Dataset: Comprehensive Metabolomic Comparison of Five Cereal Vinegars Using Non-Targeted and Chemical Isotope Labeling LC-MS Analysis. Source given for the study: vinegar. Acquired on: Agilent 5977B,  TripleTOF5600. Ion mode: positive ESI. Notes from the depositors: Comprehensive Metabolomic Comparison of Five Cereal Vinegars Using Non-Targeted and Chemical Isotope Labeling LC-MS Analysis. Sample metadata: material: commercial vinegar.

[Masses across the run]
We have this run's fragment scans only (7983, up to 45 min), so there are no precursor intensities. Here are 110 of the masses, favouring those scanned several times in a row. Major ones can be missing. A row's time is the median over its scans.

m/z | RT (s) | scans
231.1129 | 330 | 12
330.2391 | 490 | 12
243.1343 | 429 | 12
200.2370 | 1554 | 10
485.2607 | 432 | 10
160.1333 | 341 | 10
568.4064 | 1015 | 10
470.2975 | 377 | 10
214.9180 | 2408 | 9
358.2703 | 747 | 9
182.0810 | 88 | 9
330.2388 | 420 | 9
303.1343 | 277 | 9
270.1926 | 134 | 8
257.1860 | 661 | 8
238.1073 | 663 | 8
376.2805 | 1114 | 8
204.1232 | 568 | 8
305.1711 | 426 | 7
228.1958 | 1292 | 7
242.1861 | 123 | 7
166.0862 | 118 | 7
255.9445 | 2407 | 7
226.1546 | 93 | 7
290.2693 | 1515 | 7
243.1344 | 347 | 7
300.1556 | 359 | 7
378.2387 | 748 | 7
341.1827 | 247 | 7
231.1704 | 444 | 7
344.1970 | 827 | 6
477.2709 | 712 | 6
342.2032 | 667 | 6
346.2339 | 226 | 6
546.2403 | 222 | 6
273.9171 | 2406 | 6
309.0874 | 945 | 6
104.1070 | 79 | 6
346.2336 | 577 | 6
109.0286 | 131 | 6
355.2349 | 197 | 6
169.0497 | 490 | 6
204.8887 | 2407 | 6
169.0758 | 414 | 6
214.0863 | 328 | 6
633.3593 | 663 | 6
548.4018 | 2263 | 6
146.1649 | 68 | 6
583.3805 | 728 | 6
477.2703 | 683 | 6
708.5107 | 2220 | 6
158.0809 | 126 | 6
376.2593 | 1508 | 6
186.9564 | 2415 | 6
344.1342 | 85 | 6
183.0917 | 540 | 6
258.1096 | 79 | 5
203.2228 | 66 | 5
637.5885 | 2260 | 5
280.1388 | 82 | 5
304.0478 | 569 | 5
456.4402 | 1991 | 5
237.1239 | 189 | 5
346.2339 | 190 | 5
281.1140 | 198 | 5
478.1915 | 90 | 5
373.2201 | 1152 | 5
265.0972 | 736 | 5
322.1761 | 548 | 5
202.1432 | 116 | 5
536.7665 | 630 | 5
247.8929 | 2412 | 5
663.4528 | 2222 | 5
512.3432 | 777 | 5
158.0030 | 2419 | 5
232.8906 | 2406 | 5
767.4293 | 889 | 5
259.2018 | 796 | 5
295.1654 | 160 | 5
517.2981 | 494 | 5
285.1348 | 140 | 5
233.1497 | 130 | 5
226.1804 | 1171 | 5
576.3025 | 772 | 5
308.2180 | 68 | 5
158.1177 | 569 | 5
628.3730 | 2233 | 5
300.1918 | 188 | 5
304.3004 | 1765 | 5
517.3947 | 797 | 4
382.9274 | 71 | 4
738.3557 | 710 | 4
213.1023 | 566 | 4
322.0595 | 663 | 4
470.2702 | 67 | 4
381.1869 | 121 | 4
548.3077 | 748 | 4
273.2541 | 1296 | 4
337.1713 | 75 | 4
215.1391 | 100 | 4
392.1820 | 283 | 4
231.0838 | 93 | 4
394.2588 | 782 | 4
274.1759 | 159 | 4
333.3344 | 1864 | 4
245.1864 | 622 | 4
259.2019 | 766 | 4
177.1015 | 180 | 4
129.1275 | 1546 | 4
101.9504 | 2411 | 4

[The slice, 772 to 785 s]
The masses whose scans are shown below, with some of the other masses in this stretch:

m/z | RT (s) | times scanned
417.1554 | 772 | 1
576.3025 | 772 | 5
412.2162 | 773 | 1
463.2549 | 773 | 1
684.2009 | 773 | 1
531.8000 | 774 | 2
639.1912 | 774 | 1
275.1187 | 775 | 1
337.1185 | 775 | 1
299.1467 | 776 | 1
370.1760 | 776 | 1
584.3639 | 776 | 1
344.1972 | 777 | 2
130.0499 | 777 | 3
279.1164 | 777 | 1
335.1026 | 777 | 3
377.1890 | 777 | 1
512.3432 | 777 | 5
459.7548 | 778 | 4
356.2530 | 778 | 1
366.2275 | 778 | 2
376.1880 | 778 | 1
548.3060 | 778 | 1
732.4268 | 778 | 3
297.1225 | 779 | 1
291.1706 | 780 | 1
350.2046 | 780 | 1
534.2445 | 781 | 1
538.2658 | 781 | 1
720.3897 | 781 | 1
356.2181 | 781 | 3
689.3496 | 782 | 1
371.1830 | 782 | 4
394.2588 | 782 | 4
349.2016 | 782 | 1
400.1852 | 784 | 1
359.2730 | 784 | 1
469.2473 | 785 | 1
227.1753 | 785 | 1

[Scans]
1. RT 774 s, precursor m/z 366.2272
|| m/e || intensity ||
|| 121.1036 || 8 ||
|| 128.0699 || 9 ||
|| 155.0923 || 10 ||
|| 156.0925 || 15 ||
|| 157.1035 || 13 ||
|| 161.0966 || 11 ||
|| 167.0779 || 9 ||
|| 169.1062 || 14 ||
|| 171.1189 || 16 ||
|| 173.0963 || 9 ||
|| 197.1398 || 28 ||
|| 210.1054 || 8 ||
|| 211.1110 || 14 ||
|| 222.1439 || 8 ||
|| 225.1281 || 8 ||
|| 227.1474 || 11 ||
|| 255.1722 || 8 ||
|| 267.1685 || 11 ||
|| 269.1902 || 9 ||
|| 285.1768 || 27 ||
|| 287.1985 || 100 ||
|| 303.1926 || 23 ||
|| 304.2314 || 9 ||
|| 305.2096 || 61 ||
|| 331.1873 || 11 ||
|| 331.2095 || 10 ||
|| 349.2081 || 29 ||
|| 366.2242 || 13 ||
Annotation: Ion formula probably C20H32NO5+.

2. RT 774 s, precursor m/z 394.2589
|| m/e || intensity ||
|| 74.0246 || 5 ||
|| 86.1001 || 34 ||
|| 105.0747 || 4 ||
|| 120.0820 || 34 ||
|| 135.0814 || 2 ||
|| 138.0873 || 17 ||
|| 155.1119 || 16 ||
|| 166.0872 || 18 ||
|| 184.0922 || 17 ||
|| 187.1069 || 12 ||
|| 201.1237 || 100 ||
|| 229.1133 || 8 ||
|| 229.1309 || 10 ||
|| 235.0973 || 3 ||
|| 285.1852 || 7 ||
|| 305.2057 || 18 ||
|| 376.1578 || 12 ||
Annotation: Fragments with one fitting formula: 120.0820 C8H10N+, 74.0246 C2H4NO2+. Commonly read as 120.0820 (phenylalanine immonium), though other structures fit.

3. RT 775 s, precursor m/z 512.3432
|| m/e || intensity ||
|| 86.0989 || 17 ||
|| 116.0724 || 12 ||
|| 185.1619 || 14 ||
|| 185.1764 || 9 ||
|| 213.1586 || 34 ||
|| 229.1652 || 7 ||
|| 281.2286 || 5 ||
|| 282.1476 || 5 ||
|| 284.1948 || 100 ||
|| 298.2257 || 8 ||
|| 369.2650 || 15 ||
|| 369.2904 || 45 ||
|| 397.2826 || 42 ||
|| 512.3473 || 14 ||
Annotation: Likely formula C25H45N5O6 ([M+H]+, ion C25H46N5O6+).
Chance of each structure for C25H45N5O6 [M+H]+:
CCC(C)C(NC(=O)C(C)NC(=O)C(NC(=O)C(N)CC(C)C)C(C)C)C(=O)N1CCCC1C(=O)O (in silico), p=0.07
CCC(C)C(N)C(=O)NC(C(=O)NC(C)C(=O)NC(C(=O)N1CCCC1C(=O)O)C(C)CC)C(C)C (in silico), p=0.04
other, p=0.89
Peaks:
185.1764 C9H21N4+
229.1652 C10H21N4O2+
281.2286 C21H29+
284.1948 C9H26N5O5+
369.2904 C24H37N2O+
397.2826 C20H37N4O4+
512.3473 precursor

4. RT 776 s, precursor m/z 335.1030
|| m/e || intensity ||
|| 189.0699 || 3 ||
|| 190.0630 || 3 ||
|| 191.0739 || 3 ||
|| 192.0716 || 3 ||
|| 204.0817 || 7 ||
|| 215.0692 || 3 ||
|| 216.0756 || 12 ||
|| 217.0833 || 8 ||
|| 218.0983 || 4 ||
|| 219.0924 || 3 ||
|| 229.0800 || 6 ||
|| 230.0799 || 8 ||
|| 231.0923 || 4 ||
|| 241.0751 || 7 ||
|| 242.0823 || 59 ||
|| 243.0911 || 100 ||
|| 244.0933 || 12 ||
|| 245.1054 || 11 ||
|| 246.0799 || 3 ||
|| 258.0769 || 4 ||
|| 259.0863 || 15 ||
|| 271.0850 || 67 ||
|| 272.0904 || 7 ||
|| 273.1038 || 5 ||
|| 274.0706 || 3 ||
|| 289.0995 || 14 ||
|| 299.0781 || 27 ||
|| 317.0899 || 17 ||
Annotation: Likely formula C19H14N2O4 ([M+H]+, ion C19H15N2O4+).
Peaks:
204.0817 C15H10N+
241.0751 C17H9N2+ loss of C2H6O4
242.0823 C14H12NO3+ loss of C5H3NO
243.0911 C17H11N2+ loss of C2H4O4
259.0863 C17H11N2O+ loss of C2H4O3
271.0850 C15H13NO4+•
273.1038 C18H13N2O+ loss of CH2O3
289.0995 C18H13N2O2+ loss of CH2O2

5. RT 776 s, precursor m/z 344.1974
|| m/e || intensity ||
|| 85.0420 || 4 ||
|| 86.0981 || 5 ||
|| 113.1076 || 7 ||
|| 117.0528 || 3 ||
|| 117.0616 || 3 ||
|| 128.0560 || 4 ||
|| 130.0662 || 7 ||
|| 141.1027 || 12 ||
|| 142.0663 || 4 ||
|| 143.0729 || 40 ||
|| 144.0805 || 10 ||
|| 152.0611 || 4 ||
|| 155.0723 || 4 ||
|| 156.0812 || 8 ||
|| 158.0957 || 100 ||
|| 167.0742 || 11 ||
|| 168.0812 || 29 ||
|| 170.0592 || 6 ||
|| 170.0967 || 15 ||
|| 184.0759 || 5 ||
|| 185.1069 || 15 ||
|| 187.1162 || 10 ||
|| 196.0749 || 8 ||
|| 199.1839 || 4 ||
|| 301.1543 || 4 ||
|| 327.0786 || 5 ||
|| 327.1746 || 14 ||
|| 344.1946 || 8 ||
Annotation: Likely formula C19H25N3O3 ([M+H]+, ion C19H26N3O3+).
Chance of each structure for C19H25N3O3 [M+H]+:
CC(C)CC(NC(=O)C1Cc2c([nH]c3ccccc23)C(C)N1)C(=O)O (in silico), p=0.08
CCC(C)C(NC(=O)C1Cc2c([nH]c3ccccc23)C(C)N1)C(=O)O (in silico), p=0.05
other, p=0.87
Peaks:
113.1076 C6H13N2+
130.0662 C9H8N+
141.1027 C7H13N2O+
143.0729 C10H9N+•
144.0805 C10H10N+
156.0812 C11H10N+
158.0957 C11H12N+
167.0742 C12H9N+•
168.0812 C12H10N+
170.0592 C11H8NO+
170.0967 C12H12N+
184.0759 C12H10NO+
185.1069 C12H13N2+
196.0749 C13H10NO+
301.1543 C17H21N2O3+ loss of C2H5N
344.1946 precursor

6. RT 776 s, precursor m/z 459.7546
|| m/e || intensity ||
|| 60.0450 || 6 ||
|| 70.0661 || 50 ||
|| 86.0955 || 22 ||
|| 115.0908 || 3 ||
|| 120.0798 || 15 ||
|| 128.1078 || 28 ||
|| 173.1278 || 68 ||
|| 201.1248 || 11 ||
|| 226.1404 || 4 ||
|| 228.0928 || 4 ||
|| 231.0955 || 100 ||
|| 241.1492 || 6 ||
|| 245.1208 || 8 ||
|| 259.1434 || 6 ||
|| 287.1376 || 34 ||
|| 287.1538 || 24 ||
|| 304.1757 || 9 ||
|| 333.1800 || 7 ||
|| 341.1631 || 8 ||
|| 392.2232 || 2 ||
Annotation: Fragments with one fitting formula: 128.1078 C7H14NO+, 86.0955 C5H12N+, 70.0661 C4H8N+, 60.0450 C2H6NO+. Commonly read as 86.0955 (leucine or isoleucine immonium), 70.0661 (proline immonium), though other structures fit.

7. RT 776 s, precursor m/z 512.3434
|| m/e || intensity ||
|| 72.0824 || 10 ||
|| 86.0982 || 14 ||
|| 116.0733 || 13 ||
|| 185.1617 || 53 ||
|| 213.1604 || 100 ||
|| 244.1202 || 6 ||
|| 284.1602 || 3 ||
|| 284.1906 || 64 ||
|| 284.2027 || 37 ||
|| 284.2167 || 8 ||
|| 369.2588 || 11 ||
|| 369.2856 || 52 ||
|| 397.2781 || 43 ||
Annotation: Ion formula probably C25H46N5O6+. A better scan would help confirm this.

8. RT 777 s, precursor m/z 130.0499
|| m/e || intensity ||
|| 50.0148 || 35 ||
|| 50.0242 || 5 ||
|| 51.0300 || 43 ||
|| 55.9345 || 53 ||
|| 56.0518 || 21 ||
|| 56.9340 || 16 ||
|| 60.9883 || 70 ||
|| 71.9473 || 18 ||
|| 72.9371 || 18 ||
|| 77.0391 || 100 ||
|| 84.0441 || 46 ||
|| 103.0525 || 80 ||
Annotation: Composition C5H8NO3+; not identified further. Some main peaks are unassigned, so the spectrum may be mixed.

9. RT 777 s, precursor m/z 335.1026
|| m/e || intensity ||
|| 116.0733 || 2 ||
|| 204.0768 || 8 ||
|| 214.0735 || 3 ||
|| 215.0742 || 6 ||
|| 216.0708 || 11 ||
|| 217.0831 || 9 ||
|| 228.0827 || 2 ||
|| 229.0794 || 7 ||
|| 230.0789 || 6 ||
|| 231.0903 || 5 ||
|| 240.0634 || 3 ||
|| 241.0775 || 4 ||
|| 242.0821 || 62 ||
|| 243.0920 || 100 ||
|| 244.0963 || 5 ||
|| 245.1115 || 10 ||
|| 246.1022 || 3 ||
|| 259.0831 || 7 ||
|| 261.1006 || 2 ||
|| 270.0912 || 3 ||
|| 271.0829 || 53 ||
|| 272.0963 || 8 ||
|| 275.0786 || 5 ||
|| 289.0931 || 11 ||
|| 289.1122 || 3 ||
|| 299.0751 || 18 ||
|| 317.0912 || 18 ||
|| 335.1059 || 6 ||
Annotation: Likely formula C19H14N2O4 ([M+H]+, ion C19H15N2O4+).
Peaks:
241.0775 C17H9N2+ loss of C2H6O4
242.0821 C14H12NO3+ loss of C5H3NO
243.0920 C17H11N2+ loss of C2H4O4
271.0829 C15H13NO4+•
317.0912 C19H13N2O3+ loss of H2O
335.1059 precursor

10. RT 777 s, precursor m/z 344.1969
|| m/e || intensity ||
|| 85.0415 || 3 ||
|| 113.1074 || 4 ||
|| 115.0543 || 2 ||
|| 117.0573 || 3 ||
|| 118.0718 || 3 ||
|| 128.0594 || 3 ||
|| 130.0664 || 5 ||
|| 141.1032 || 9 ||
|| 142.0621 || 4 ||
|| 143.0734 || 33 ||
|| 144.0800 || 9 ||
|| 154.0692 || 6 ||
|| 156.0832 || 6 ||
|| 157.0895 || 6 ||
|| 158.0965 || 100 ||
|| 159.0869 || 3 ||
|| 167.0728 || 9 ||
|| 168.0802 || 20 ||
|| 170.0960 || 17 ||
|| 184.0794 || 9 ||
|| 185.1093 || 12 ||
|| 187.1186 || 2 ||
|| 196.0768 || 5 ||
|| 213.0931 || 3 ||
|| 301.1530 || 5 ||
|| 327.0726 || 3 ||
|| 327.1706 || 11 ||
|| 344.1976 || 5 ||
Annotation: Likely formula C19H25N3O3 ([M+H]+, ion C19H26N3O3+).
Chance of each structure for C19H25N3O3 [M+H]+:
CC(C)CC(NC(=O)C1Cc2c([nH]c3ccccc23)C(C)N1)C(=O)O (in silico), p=0.08
CCC(C)C(NC(=O)C1Cc2c([nH]c3ccccc23)C(C)N1)C(=O)O (in silico), p=0.05
other, p=0.87
Peaks:
113.1074 C6H13N2+
130.0664 C9H8N+
141.1032 C7H13N2O+
142.0621 C5H8N3O2+
143.0734 C10H9N+•
144.0800 C10H10N+
158.0965 C11H12N+
168.0802 C12H10N+
170.0960 C12H12N+
196.0768 C13H10NO+
301.1530 C17H21N2O3+ loss of C2H5N
327.1706 C19H23N2O3+ loss of NH3
344.1976 precursor

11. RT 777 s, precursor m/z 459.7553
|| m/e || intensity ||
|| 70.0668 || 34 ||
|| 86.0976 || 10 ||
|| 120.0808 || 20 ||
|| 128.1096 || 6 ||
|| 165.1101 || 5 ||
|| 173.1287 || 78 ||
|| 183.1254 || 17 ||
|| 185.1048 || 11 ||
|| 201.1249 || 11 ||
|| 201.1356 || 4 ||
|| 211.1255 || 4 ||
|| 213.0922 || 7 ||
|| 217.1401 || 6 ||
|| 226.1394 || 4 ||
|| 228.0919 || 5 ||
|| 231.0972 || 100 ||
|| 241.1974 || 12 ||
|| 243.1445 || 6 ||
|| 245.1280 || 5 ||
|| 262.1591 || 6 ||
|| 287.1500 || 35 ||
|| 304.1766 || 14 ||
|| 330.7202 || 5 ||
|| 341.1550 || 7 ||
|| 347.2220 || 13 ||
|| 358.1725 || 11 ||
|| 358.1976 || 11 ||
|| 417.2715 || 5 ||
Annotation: Fragments with one fitting formula: 120.0808 C8H10N+, 86.0976 C5H12N+. Commonly read as 120.0808 (phenylalanine immonium), though other structures fit.

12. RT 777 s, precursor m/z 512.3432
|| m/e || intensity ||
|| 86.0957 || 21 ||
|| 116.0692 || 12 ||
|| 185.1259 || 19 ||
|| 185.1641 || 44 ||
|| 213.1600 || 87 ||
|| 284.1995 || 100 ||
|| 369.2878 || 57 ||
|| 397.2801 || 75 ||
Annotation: Likely formula C25H45N5O6 ([M+H]+, ion C25H46N5O6+).
Chance of each structure for C25H45N5O6 [M+H]+:
CCC(C)C(NC(=O)C(C)NC(=O)C(NC(=O)C(N)CC(C)C)C(C)C)C(=O)N1CCCC1C(=O)O (in silico), p=0.07
CCC(C)C(N)C(=O)NC(C(=O)NC(C)C(=O)NC(C(=O)N1CCCC1C(=O)O)C(C)CC)C(C)C (in silico), p=0.04
other, p=0.89
Peaks:
86.0957 C5H12N+
213.1600 C11H21N2O2+
369.2878 C19H37N4O3+
397.2801 C20H37N4O4+

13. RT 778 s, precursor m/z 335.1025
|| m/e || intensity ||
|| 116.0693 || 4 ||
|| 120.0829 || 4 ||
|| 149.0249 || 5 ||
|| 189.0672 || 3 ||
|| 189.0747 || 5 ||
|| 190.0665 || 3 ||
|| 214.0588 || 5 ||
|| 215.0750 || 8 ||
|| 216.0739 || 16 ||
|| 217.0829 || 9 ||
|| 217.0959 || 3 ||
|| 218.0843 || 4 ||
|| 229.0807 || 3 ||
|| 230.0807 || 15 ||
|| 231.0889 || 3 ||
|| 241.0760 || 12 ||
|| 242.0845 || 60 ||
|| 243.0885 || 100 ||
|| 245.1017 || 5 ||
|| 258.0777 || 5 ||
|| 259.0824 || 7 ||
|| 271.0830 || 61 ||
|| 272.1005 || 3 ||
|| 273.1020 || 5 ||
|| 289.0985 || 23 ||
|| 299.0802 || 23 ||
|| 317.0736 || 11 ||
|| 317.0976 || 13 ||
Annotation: Likely formula C19H14N2O4 ([M+H]+, ion C19H15N2O4+).
Peaks:
230.0807 C13H12NO3+
241.0760 C17H9N2+ loss of C2H6O4
242.0845 C17H10N2+•
258.0777 C14H12NO4+ loss of C5H3N
271.0830 C15H13NO4+•
273.1020 C18H13N2O+ loss of CH2O3
289.0985 C18H13N2O2+ loss of CH2O2
299.0802 C19H11N2O2+ loss of 2 H2O

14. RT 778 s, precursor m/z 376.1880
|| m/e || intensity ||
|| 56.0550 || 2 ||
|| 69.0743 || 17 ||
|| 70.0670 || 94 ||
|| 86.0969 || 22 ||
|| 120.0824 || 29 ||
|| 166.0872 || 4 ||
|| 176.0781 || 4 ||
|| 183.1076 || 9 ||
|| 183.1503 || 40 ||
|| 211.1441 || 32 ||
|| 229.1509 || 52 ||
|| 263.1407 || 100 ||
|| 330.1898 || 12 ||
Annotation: Ion formula probably C19H26N3O5+. A better scan would help confirm this.

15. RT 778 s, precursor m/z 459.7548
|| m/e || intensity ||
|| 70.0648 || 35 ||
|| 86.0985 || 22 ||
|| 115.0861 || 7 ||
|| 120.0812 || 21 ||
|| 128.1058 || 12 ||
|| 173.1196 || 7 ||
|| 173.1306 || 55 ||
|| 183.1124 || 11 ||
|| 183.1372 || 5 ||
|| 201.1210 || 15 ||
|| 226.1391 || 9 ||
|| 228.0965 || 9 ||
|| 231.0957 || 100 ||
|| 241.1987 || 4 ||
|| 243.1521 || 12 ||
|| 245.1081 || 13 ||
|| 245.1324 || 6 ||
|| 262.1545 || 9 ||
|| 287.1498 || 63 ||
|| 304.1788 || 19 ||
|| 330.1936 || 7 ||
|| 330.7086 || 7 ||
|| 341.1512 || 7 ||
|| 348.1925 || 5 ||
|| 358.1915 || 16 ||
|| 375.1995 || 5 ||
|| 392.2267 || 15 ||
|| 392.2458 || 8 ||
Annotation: Fragments with one fitting formula: 120.0812 C8H10N+, 115.0861 C5H11N2O+, 70.0648 C4H8N+. Commonly read as 120.0812 (phenylalanine immonium), 70.0648 (proline immonium), though other structures fit.

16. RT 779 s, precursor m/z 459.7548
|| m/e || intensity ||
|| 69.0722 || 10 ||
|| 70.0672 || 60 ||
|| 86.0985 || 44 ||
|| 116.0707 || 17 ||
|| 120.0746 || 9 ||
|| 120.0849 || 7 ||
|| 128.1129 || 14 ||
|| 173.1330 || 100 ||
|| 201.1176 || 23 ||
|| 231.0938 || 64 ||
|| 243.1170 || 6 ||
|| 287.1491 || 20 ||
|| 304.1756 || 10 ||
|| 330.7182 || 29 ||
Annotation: Fragments with one fitting formula: 173.1330 C13H17+, 116.0707 C5H10NO2+.

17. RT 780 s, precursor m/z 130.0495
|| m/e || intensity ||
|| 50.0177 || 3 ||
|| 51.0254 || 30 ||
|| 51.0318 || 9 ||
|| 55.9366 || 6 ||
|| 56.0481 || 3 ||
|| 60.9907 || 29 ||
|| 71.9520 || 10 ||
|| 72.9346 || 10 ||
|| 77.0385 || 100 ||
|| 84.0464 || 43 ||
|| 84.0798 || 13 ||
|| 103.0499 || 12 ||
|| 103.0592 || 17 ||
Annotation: Ion formula probably C5H8NO3+.

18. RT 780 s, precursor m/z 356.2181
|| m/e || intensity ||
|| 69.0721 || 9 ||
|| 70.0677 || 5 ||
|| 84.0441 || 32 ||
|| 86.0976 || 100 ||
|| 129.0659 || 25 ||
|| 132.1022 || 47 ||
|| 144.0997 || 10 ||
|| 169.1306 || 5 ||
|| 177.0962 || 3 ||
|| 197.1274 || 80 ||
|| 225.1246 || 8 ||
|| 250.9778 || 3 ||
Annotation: Composition C17H30N3O5+; not identified further.
Peaks:
84.0441 C4H6NO+
86.0976 C5H12N+
129.0659 C5H9N2O2+
132.1022 C6H14NO2+
197.1274 C10H17N2O2+
225.1246 C11H17N2O3+

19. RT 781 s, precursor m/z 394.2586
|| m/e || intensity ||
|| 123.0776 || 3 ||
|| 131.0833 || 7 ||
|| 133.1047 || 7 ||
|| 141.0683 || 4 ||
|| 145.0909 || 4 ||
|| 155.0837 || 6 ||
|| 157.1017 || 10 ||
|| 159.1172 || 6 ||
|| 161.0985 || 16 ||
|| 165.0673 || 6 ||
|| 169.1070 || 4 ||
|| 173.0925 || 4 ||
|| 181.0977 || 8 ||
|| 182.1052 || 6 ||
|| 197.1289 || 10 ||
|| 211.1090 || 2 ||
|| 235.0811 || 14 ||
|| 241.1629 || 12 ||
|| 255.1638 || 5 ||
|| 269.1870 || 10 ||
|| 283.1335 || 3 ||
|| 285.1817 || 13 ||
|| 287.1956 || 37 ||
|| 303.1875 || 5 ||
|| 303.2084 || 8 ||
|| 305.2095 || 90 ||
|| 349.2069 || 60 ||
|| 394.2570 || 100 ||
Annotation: Fragments with one fitting formula: 159.1172 C12H15+, 157.1017 C12H13+.

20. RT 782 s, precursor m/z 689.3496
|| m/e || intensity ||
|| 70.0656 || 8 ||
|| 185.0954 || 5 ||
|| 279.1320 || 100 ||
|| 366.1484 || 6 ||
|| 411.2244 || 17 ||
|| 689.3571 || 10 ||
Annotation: Likely formula C33H48N6O10 ([M+H]+, ion C33H49N6O10+).
Chance of each structure for C33H48N6O10 [M+H]+:
CCC(C)C(NC(=O)C1CCCN1C(=O)C(CCC(=O)O)NC(=O)C(C)N)C(=O)N1CCCC1C(=O)NC(Cc1ccc(O)cc1)C(=O)O, p=0.13
CC(C)C(N)C(=O)NC(CCC(=O)O)C(=O)N1CCCC1C(=O)NC(C)(C)C(=O)N1CCCC1C(=O)NC(Cc1ccc(O)cc1)C(=O)O, p=0.04
other, p=0.83
Peaks:
70.0656 C4H8N+
366.1484 C25H20NO2+
689.3571 precursor

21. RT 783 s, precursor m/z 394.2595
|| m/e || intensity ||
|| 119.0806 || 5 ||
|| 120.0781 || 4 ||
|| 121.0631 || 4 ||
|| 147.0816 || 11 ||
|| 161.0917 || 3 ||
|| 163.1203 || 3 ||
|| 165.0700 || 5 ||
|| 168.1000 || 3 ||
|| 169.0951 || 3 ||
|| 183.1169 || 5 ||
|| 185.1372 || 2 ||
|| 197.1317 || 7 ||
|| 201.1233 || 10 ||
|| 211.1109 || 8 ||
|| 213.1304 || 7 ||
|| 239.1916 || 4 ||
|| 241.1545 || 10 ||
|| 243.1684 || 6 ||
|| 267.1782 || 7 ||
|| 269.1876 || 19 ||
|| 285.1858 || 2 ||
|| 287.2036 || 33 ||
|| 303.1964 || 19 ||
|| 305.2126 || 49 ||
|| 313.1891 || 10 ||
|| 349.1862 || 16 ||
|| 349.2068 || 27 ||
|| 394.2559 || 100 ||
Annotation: Losses from the precursor: C3H9NO2 to 303.1964. Fragments with one fitting formula: 161.0917 C6H13N2O3+, 119.0806 C4H11N2O2+.

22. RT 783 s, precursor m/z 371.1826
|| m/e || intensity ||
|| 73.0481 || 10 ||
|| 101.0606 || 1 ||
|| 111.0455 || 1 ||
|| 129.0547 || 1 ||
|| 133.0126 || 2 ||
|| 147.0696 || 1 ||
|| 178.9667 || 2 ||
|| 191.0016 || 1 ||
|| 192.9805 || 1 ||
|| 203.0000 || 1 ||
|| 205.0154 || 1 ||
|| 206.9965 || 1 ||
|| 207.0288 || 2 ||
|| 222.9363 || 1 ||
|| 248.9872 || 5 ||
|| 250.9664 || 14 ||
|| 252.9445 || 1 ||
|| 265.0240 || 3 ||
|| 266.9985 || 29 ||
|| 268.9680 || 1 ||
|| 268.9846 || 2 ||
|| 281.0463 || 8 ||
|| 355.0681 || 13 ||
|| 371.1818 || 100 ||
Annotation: Reads as siloxane background ion.

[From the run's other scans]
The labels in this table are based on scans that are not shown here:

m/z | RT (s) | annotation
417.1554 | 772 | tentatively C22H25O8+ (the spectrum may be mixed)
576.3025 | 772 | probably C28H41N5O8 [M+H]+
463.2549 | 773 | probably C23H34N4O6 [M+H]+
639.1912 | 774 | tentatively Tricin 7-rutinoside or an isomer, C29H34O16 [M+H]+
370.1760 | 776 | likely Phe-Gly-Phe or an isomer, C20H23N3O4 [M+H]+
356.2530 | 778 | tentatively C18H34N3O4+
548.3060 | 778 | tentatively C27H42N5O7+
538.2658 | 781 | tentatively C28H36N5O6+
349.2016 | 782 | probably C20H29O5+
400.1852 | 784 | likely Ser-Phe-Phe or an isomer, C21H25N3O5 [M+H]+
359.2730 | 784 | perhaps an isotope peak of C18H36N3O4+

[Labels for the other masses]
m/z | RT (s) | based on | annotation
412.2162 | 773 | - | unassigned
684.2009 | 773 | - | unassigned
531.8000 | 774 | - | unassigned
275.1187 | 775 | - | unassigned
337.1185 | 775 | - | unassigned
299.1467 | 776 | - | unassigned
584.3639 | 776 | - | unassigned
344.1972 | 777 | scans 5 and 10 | probably C19H25N3O3 [M+H]+
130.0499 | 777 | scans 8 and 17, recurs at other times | probably C5H8NO3+ (the spectrum may be mixed) (perhaps background, or a peak's tail)
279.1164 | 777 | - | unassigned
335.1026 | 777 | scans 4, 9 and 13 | probably C19H14N2O4 [M+H]+
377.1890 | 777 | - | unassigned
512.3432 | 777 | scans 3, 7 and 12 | probably C25H45N5O6 [M+H]+
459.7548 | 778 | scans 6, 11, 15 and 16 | unassigned
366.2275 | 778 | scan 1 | tentatively C20H32NO5+
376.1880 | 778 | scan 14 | tentatively C19H26N3O5+
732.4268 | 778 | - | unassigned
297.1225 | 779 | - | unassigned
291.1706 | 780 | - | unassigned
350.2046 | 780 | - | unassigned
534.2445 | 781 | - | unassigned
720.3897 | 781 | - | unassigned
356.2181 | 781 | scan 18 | C17H30N3O5+
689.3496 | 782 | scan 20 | probably C33H48N6O10 [M+H]+
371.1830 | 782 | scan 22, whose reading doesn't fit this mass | unassigned
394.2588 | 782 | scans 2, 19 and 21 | unassigned
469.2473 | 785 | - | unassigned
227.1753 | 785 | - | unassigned